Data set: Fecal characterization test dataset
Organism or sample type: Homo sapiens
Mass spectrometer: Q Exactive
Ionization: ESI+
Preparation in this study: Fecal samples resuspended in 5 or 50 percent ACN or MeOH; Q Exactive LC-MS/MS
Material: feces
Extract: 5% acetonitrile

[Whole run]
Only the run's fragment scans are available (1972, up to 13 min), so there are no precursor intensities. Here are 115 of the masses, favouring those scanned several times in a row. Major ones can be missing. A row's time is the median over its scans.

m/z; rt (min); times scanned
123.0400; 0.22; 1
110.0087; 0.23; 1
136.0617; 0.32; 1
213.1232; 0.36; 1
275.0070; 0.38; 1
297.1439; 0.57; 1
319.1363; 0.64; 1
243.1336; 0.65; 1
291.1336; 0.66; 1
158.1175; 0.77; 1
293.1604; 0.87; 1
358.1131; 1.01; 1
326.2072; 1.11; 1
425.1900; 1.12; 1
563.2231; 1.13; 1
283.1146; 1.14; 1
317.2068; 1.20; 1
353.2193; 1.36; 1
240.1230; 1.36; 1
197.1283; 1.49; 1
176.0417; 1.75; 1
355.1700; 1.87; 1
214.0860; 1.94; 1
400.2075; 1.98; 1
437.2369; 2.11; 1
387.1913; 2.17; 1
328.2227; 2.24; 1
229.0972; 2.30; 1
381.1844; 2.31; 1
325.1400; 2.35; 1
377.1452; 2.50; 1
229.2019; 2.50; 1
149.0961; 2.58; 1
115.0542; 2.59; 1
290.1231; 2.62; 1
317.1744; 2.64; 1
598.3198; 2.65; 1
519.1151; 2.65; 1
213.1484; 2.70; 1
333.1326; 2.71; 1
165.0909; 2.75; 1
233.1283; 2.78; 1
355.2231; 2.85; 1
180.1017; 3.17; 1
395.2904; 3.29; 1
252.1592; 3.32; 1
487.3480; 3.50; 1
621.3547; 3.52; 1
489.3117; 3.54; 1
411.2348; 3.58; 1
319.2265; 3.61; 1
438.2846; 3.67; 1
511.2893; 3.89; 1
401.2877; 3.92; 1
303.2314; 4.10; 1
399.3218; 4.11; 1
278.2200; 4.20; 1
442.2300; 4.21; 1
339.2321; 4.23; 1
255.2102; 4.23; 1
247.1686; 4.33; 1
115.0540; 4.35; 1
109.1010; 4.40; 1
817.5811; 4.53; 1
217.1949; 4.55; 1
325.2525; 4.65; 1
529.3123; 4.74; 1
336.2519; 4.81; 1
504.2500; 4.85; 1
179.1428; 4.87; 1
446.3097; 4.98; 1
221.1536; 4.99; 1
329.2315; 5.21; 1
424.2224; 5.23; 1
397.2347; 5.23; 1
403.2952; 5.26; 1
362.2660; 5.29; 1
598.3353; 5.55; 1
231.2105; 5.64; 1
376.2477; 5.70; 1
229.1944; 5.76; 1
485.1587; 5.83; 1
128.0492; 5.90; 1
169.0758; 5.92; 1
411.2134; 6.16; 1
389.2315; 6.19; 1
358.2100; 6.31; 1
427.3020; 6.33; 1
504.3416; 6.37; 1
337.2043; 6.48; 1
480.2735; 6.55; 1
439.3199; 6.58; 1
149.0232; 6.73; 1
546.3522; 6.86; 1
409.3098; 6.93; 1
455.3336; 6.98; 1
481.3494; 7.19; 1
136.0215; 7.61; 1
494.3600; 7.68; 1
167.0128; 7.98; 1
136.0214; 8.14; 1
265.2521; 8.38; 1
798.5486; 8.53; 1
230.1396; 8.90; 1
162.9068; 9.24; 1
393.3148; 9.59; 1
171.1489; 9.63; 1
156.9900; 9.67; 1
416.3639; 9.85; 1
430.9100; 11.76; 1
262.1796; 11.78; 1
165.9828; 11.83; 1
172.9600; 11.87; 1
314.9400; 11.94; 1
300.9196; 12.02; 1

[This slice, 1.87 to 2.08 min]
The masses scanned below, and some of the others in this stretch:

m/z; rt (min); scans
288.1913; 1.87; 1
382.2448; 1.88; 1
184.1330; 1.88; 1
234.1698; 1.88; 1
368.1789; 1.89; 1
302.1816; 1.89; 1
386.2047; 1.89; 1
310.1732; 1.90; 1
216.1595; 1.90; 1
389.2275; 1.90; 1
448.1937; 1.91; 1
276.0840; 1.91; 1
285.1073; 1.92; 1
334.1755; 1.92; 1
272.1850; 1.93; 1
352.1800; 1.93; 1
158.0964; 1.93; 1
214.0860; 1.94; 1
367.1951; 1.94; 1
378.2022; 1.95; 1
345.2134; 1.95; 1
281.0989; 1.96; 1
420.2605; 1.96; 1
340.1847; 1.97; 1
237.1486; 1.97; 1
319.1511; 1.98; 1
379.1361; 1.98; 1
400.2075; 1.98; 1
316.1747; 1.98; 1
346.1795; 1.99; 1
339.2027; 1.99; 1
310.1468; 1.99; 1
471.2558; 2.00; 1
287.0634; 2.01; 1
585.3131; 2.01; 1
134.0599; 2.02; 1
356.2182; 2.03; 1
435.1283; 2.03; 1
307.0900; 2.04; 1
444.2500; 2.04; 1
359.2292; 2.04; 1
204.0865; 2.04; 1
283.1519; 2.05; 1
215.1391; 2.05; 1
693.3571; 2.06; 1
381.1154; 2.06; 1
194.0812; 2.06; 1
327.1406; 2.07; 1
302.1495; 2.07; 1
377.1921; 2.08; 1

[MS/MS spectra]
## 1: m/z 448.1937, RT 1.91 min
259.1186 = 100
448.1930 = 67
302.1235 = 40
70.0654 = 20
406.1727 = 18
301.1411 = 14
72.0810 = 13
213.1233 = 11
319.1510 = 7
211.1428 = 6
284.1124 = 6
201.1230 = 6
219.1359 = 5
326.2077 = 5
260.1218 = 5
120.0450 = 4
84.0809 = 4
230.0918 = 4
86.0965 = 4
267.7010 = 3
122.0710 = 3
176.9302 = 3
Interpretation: Tentative composition C19H26N7O6+. Likely class: Carboxylic acids and derivatives.
Fragment ions:
70.0654 C4H8N+
72.0810 C4H10N+
84.0809 C5H10N+
120.0450 C7H6NO+
201.1230 C9H17N2O3+
213.1233 C10H17N2O3+
219.1359 C10H15N6+
230.0918 C12H12N3O2+
284.1124 C13H18NO6+
301.1411 C14H17N6O2+
302.1235 C14H16N5O3+
319.1510 C14H19N6O3+
326.2077 C17H24N7+
406.1727 C18H24N5O6+ (CH2N2 lost)
448.1930 precursor
Structure candidates for C19H25N7O6 [M+H]+, most likely first:
NC1=NC2NCC(CNc3ccc(C(=O)NC(CCC(=O)O)C(=O)O)cc3)NC2C(=O)N1 (0.33)
none of these (0.67)

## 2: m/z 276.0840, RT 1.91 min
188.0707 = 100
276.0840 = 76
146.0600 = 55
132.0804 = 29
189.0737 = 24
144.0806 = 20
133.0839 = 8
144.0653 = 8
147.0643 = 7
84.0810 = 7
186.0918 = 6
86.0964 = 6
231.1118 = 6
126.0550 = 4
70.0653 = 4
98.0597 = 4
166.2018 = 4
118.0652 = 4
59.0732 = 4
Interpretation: C12H15NNaO5+; most likely C12H15NO5 as [M+Na]+. No structure assigned. This ion alone may not settle the call.
Fragment ions:
70.0653 C4H8N+
84.0810 C5H10N+
86.0964 C5H12N+
98.0597 C5H8NO+
126.0550 C6H8NO2+
132.0804 C9H10N+
144.0653 C6H10NO3+
144.0806 C10H10N+
146.0600 C9H8NO+
188.0707 C11H10NO2+
276.0840 precursor

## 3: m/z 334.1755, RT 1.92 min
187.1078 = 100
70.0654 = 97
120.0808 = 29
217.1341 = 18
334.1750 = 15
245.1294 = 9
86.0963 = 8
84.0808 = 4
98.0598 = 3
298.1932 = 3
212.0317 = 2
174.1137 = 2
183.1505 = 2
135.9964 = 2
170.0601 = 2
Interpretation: Likely Phe-Pro-Ala, CC(NC(=O)C1CCCN1C(=O)C(N)Cc1ccccc1)C(=O)O or a close isomer (C17H23N3O4, [M+H]+). Likely class: Polypeptides.
Fragment ions:
70.0654 C4H8N+
84.0808 C5H10N+
86.0963 C5H12N+
120.0808 C8H10N+
187.1078 C8H15N2O3+
217.1341 C13H17N2O+
245.1294 C14H17N2O2+ (C3H7NO2 lost)
334.1750 precursor

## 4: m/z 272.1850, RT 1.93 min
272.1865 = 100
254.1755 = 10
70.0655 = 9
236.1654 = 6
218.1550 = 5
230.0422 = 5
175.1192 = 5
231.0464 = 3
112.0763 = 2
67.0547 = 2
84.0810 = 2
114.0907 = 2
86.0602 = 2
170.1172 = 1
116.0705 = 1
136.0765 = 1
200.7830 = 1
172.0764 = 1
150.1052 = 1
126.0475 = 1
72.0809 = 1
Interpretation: C14H26NO4+; most likely C14H25NO4 as [M+H]+. No structure assigned.
Fragment ions:
67.0547 C5H7+
70.0655 C4H8N+
72.0809 C4H10N+
84.0810 C5H10N+
86.0602 C4H8NO+
112.0763 C6H10NO+
114.0907 C6H12NO+
116.0705 C5H10NO2+
136.0765 C8H10NO+
170.1172 C9H16NO2+
236.1654 C14H22NO2+ (2 H2O lost)
254.1755 C14H24NO3+ (H2O lost)
272.1865 precursor

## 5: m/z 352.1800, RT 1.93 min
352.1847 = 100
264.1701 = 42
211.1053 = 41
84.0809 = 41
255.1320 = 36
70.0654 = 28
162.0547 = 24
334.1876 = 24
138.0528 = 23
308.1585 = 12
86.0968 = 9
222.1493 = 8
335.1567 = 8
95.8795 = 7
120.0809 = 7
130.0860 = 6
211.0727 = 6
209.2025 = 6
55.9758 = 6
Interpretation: By mass alone: 130.0860 C6H12NO2+, 120.0809 C8H10N+, 86.0968 C5H12N+, 84.0809 C5H10N+, 70.0654 C4H8N+. Possible markers: 120.0809 (phenylalanine immonium), 86.0968 (leucine or isoleucine immonium), 84.0809 (lysine or pipecolate immonium). No confident formula. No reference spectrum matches.

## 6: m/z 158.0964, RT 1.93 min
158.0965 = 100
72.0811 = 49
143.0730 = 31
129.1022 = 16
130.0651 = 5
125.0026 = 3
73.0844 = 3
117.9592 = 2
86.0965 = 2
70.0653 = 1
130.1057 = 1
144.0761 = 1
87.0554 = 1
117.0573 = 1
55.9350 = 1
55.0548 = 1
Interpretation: Tentative composition C11H12N+.

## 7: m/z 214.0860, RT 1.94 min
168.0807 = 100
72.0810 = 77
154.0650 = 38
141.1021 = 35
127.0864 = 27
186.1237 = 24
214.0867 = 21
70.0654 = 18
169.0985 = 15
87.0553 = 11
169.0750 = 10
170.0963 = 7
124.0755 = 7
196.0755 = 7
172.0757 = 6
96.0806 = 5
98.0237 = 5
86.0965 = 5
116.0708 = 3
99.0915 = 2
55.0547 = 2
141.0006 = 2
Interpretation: Ion formula C13H12NO2+; adduct and structure open.

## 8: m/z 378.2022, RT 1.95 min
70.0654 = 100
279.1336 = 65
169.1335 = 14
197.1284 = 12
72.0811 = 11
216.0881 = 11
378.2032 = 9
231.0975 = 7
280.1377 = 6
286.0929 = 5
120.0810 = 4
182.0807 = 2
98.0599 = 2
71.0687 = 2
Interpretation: [M+H]+ of C19H27N3O5; a weak lead is Val-Pro-Tyr, CC(C)C(N)C(=O)N1CCCC1C(=O)NC(Cc1ccc(O)cc1)C(=O)O or something close to it. Likely class: Carboxylic acids and derivatives.
Fragment ions:
70.0654 C4H8N+
72.0811 C4H10N+
169.1335 C9H17N2O+
197.1284 C10H17N2O2+
231.0975 C9H15N2O5+
279.1336 C14H19N2O4+ (C5H9NO lost)
378.2032 precursor

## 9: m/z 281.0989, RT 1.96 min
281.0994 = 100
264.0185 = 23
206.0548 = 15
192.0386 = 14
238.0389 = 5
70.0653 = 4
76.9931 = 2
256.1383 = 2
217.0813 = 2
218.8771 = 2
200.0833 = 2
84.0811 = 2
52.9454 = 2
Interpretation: By mass alone: 70.0653 C4H8N+. Possible markers: 70.0653 (proline immonium). No confident formula. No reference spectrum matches.

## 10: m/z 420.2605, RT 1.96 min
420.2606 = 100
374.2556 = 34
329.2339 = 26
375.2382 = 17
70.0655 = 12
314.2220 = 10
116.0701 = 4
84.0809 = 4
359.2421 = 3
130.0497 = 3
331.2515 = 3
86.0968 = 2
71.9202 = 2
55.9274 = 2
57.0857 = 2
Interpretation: Mass differences fit CH2O2 to 374.2556. By mass alone: 130.0497 C5H8NO3+, 116.0701 C5H10NO2+, 86.0968 C5H12N+, 84.0809 C5H10N+, 70.0655 C4H8N+. Possible markers: 70.0655 (proline immonium). No confident formula. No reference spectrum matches.

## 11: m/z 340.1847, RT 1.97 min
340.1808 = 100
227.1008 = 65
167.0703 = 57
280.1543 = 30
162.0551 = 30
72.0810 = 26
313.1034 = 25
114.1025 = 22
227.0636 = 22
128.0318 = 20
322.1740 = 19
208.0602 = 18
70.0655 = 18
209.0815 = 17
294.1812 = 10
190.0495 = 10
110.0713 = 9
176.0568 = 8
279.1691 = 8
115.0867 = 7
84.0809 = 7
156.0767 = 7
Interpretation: Mass differences fit H2O to 322.1740. By mass alone: 156.0767 C6H10N3O2+, 115.0867 C5H11N2O+, 114.1025 C5H12N3+, 110.0713 C5H8N3+, 84.0809 C5H10N+, 72.0810 C4H10N+, 70.0655 C4H8N+. Possible markers: 70.0655 (proline immonium). No confident formula. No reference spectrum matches.

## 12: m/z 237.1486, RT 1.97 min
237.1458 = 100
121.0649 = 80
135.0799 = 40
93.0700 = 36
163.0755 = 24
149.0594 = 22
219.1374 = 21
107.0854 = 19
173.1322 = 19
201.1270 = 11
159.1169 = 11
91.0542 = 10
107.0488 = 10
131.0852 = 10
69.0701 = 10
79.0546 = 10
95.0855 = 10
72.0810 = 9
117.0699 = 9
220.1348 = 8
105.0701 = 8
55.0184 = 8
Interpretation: Mass differences fit H2O to 219.1374, 2 H2O to 201.1270, CH2O2 + H2O to 173.1322. By mass alone: 173.1322 C13H17+, 159.1169 C12H15+, 131.0852 C10H11+, 121.0649 C8H9O+, 117.0699 C9H9+, 107.0854 C8H11+, 105.0701 C8H9+, 95.0855 C7H11+, 93.0700 C7H9+, 91.0542 C7H7+, 79.0546 C6H7+, 72.0810 C4H10N+, 69.0701 C5H9+, 55.0184 C3H3O+. No confident formula. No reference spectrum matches.

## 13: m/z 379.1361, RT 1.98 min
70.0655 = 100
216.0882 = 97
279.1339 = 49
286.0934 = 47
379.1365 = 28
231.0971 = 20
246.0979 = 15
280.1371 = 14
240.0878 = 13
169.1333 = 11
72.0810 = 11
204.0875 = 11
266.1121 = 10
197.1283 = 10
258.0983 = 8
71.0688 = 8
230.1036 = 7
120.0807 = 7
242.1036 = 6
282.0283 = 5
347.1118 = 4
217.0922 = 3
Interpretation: C15H19N6O6+; most likely C15H18N6O6 as [M+H]+. No structure assigned. A better scan would help confirm this.
Fragment ions:
70.0655 C4H8N+
72.0810 C4H10N+
120.0807 C8H10N+
216.0882 C10H10N5O+
230.1036 C11H12N5O+
231.0971 C9H15N2O5+
240.0878 C12H10N5O+
242.1036 C12H12N5O+
258.0983 C12H12N5O2+
286.0934 C13H12N5O3+ (C2H7NO3 lost)
379.1365 precursor
Structure candidates for C15H18N6O6 [M+H]+, most likely first:
COC(=O)NC(C(=O)O)C(O)Cc1c(C)nc2n(C)c3nc[nH]c3c(=O)n12 (in silico) (0.18)
none of these (0.82)

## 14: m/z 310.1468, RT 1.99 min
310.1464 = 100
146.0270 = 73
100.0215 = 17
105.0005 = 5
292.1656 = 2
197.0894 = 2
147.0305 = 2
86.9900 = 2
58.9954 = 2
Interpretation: Candidate ion formulas, none certain: C16H24NO3S+, score 0.87. The first would be C16H23NO3S as [M+H]+. Under C16H24NO3S+: assigned ions: 146.0270 C5H8NO2S+, 105.0005 C3H5O2S+, 100.0215 C4H6NS+. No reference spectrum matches.

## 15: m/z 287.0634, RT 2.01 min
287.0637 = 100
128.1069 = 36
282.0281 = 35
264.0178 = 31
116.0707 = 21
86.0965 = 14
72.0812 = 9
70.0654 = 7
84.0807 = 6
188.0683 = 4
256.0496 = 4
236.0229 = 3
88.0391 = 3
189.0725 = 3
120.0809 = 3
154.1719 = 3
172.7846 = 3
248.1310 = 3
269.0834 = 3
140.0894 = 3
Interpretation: By mass alone: 120.0809 C8H10N+, 116.0707 C5H10NO2+, 88.0391 C3H6NO2+, 86.0965 C5H12N+, 84.0807 C5H10N+, 72.0812 C4H10N+, 70.0654 C4H8N+. Possible markers: 86.0965 (leucine or isoleucine immonium), 84.0807 (lysine or pipecolate immonium), 70.0654 (proline immonium). No confident formula. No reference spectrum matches.

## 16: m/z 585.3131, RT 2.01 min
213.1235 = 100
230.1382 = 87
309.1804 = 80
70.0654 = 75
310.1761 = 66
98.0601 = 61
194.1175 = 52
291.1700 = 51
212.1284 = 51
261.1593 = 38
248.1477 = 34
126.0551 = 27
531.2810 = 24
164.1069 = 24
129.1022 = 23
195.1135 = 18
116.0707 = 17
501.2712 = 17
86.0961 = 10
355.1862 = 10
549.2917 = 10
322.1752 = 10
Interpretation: C27H45N4O10+; most likely C27H44N4O10 as [M+H]+. No structure assigned.
Fragment ions:
70.0654 C4H8N+
86.0961 C5H12N+
98.0601 C5H8NO+
116.0707 C5H10NO2+
126.0551 C6H8NO2+
129.1022 C6H13N2O+
164.1069 C10H14NO+
194.1175 C11H16NO2+
195.1135 C10H15N2O2+
212.1284 C11H18NO3+
213.1235 C10H17N2O3+
230.1382 C11H20NO4+
261.1593 C15H21N2O2+
291.1700 C16H23N2O3+
309.1804 C16H25N2O4+
310.1761 C15H24N3O4+
322.1752 C16H24N3O4+
355.1862 C17H27N2O6+
531.2810 C27H39N4O7+ (3 H2O lost)
549.2917 C27H41N4O8+ (2 H2O lost)
Structure candidates for C27H44N4O10 [M+H]+, most likely first:
CC(C)CC(NCC(=O)C(O)C(O)C(O)CO)C(=O)N1CCCC1C(=O)N1CCCC1C(=O)N1CCCC1C(=O)O (in silico) (0.11)
CCC(C)C(NCC(=O)C(O)C(O)C(O)CO)C(=O)N1CCCC1C(=O)N1CCCC1C(=O)N1CCCC1C(=O)O (in silico) (0.03)
none of these (0.86)

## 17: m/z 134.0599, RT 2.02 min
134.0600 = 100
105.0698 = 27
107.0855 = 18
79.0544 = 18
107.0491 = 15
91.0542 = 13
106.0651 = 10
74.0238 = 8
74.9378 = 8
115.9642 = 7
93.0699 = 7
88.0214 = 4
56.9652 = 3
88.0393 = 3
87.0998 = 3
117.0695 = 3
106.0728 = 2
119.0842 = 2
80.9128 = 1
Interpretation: C8H8NO+; most likely C8H7NO as [M+H]+. No structure assigned.

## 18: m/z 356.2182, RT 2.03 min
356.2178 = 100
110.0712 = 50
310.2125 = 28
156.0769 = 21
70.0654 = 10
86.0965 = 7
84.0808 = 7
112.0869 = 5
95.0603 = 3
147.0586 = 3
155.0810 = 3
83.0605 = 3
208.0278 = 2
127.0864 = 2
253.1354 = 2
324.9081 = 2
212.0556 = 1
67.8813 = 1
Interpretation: C17H30N3O5+; most likely C17H29N3O5 as [M+H]+. No structure assigned. Likely class: Carboxylic acids and derivatives.
Fragment ions:
70.0654 C4H8N+
83.0605 C4H7N2+
84.0808 C5H10N+
86.0965 C5H12N+
95.0603 C5H7N2+
110.0712 C5H8N3+
112.0869 C5H10N3+
127.0864 C6H11N2O+
155.0810 C7H11N2O2+
156.0769 C6H10N3O2+
310.2125 C16H28N3O3+ (CH2O2 lost)
356.2178 precursor

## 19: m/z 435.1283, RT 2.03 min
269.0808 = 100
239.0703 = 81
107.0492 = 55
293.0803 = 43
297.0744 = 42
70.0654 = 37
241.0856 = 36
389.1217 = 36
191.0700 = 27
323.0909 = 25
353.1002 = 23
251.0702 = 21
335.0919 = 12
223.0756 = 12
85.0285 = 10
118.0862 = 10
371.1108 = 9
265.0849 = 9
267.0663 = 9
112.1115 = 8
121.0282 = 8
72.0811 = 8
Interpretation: By mass alone: 118.0862 C5H12NO2+, 112.1115 C7H14N+, 107.0492 C7H7O+, 85.0285 C4H5O2+, 72.0811 C4H10N+, 70.0654 C4H8N+. Possible markers: 70.0654 (proline immonium). Candidate ion formulas, none certain: C22H19N4O6+, score 0.13. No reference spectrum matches.

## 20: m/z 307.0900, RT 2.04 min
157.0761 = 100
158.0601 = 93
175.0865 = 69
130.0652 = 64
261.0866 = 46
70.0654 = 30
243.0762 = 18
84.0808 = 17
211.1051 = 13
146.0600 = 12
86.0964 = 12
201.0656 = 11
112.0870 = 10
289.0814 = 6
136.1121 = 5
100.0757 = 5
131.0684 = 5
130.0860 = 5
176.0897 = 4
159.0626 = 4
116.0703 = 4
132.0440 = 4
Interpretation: By mass alone: 157.0761 C10H9N2+, 130.0652 C9H8N+, 112.0870 C5H10N3+, 100.0757 C5H10NO+, 86.0964 C5H12N+, 84.0808 C5H10N+, 70.0654 C4H8N+. Possible markers: 130.0652 (indole methylene), 84.0808 (lysine or pipecolate immonium), 70.0654 (proline immonium). Candidate ion formulas, none certain: C18H15N2OS+, score 0.25. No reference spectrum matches.

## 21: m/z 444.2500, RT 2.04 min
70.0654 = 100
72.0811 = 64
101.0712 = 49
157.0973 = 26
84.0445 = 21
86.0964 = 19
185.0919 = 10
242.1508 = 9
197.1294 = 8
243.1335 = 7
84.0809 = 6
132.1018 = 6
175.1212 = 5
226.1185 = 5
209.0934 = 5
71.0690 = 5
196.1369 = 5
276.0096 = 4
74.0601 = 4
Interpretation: By mass alone: 157.0973 C7H13N2O2+, 132.1018 C6H14NO2+, 101.0712 C4H9N2O+, 86.0964 C5H12N+, 84.0809 C5H10N+, 84.0445 C4H6NO+, 72.0811 C4H10N+, 70.0654 C4H8N+. Possible markers: 86.0964 (leucine or isoleucine immonium), 84.0445 (glutamate or glutamine fragment), 70.0654 (proline immonium). No confident formula. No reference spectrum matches.

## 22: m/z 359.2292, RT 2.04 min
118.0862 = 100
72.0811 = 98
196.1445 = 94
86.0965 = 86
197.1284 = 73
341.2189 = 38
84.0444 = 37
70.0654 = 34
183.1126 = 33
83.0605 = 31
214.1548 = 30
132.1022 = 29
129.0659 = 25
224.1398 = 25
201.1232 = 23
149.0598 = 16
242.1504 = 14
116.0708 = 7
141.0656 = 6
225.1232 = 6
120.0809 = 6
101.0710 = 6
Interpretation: C16H31N4O5+; most likely C16H30N4O5 as [M+H]+. No structure assigned. A better scan would help confirm this.
Fragment ions:
70.0654 C4H8N+
72.0811 C4H10N+
83.0605 C4H7N2+
84.0444 C4H6NO+
86.0965 C5H12N+
101.0710 C4H9N2O+
116.0708 C5H10NO2+
118.0862 C5H12NO2+
120.0809 C8H10N+
129.0659 C5H9N2O2+
132.1022 C6H14NO2+
141.0656 C6H9N2O2+
149.0598 C9H9O2+
183.1126 C9H15N2O2+
196.1445 C10H18N3O+
197.1284 C10H17N2O2+
201.1232 C9H17N2O3+
214.1548 C10H20N3O2+
224.1398 C11H18N3O2+
225.1232 C11H17N2O3+
242.1504 C11H20N3O3+
341.2189 C16H29N4O4+ (H2O lost)
Structure candidates for C16H30N4O5 [M+H]+, most likely first:
Gln-Val-Leu, CC(C)CC(NC(=O)C(NC(=O)C(N)CCC(N)=O)C(C)C)C(=O)O (0.14)
Gln-Val-Ile, CCC(C)C(NC(=O)C(NC(=O)C(N)CCC(N)=O)C(C)C)C(=O)O (0.08)
Gln-Leu-Val, CC(C)CC(NC(=O)C(N)CCC(N)=O)C(=O)NC(C(=O)O)C(C)C (0.04)
none of these (0.74)

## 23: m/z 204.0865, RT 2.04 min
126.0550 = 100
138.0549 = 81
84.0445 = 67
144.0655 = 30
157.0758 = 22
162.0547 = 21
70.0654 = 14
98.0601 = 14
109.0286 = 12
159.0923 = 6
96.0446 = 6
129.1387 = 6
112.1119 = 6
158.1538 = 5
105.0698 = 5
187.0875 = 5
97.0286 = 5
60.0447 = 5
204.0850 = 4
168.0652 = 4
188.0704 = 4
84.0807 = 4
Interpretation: Likely N-acetylglucosamine, CC(=O)NC1C(O)OC(CO)C(O)C1O or a close isomer (C8H15NO6, [M+H-H2O]+). Likely class: Organooxygen compounds.
Fragment ions:
60.0447 C2H6NO+
70.0654 C4H8N+
84.0445 C4H6NO+
96.0446 C5H6NO+
97.0286 C5H5O2+
98.0601 C5H8NO+
109.0286 C6H5O2+
126.0550 C6H8NO2+ (C2H6O3 lost)
138.0549 C7H8NO2+
144.0655 C6H10NO3+ (C2H4O2 lost)
168.0652 C8H10NO3+ (2 H2O lost)
204.0850 precursor
Structure candidates for C8H15NO6 [M+H-H2O]+, most likely first:
N-acetylglucosamine, CC(=O)NC1C(O)OC(CO)C(O)C1O (0.44)
N-Acetyl-D-Mannosamine, CC(=O)NC(C=O)C(O)C(O)C(O)CO (0.05)
none of these (0.51)

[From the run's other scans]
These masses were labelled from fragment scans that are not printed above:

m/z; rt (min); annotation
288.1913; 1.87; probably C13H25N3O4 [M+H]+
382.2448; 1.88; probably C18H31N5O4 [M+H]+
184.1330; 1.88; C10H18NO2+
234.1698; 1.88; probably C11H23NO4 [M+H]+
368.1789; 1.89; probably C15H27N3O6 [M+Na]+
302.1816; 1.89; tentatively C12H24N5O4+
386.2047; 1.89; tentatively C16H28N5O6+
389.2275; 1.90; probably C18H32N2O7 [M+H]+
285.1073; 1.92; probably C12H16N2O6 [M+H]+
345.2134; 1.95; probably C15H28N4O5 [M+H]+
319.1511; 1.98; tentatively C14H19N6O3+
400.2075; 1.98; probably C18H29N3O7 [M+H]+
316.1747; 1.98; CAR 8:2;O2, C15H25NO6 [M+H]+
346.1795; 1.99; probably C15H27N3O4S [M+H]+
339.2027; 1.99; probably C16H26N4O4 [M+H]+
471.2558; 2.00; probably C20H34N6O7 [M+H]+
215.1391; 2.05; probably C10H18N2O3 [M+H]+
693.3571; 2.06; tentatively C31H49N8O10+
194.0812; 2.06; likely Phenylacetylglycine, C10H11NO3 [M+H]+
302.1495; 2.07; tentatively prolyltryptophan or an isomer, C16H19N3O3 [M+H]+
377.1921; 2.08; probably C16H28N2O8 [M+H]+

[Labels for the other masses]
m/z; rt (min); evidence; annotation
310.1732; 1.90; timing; probably [M+Na]+ of the molecule that gives 288.1913 (C13H25N3O4)
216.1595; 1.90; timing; probably [M+H-H2O]+ of the molecule that gives 234.1698 (C11H23NO4)
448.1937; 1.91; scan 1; tentatively C19H26N7O6+
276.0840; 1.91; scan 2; probably C12H15NO5 [M+Na]+
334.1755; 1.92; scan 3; likely Phe-Pro-Ala or an isomer, C17H23N3O4 [M+H]+
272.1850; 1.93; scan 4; probably C14H25NO4 [M+H]+
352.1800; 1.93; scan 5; unknown
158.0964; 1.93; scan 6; tentatively C11H12N+
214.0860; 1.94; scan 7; probably C13H12NO2+
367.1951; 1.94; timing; probably [M+Na]+ of the molecule that gives 345.2134 (C15H28N4O5)
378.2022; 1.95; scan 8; tentatively Val-Pro-Tyr or an isomer, C19H27N3O5 [M+H]+
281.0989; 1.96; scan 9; unknown
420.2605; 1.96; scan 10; unknown
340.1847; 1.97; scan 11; unknown
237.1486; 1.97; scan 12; unknown
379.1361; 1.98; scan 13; probably C15H18N6O6 [M+H]+
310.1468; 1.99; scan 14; unknown
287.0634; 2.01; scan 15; unknown
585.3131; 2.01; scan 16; probably C27H44N4O10 [M+H]+
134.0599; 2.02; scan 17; probably C8H7NO [M+H]+
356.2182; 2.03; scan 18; probably C17H29N3O5 [M+H]+
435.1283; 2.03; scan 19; unknown
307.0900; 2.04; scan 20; unknown
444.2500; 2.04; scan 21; unknown
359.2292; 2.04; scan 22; probably C16H30N4O5 [M+H]+
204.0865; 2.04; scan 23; likely N-acetylglucosamine or an isomer, C8H15NO6 [M+H-H2O]+
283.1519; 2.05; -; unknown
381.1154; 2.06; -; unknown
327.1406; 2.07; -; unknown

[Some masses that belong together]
- At 1.87 min, 2 masses probably come from one molecule, C13H25N3O4: 288.1913 [M+H]+ and 310.1732 [M+Na]+.
- At 1.88 min, 2 masses probably come from one molecule, C11H23NO4: 234.1698 [M+H]+ and 216.1595 [M+H-H2O]+.
- At 1.95 min, 2 masses probably come from one molecule, C15H28N4O5: 345.2134 [M+H]+ and 367.1951 [M+Na]+.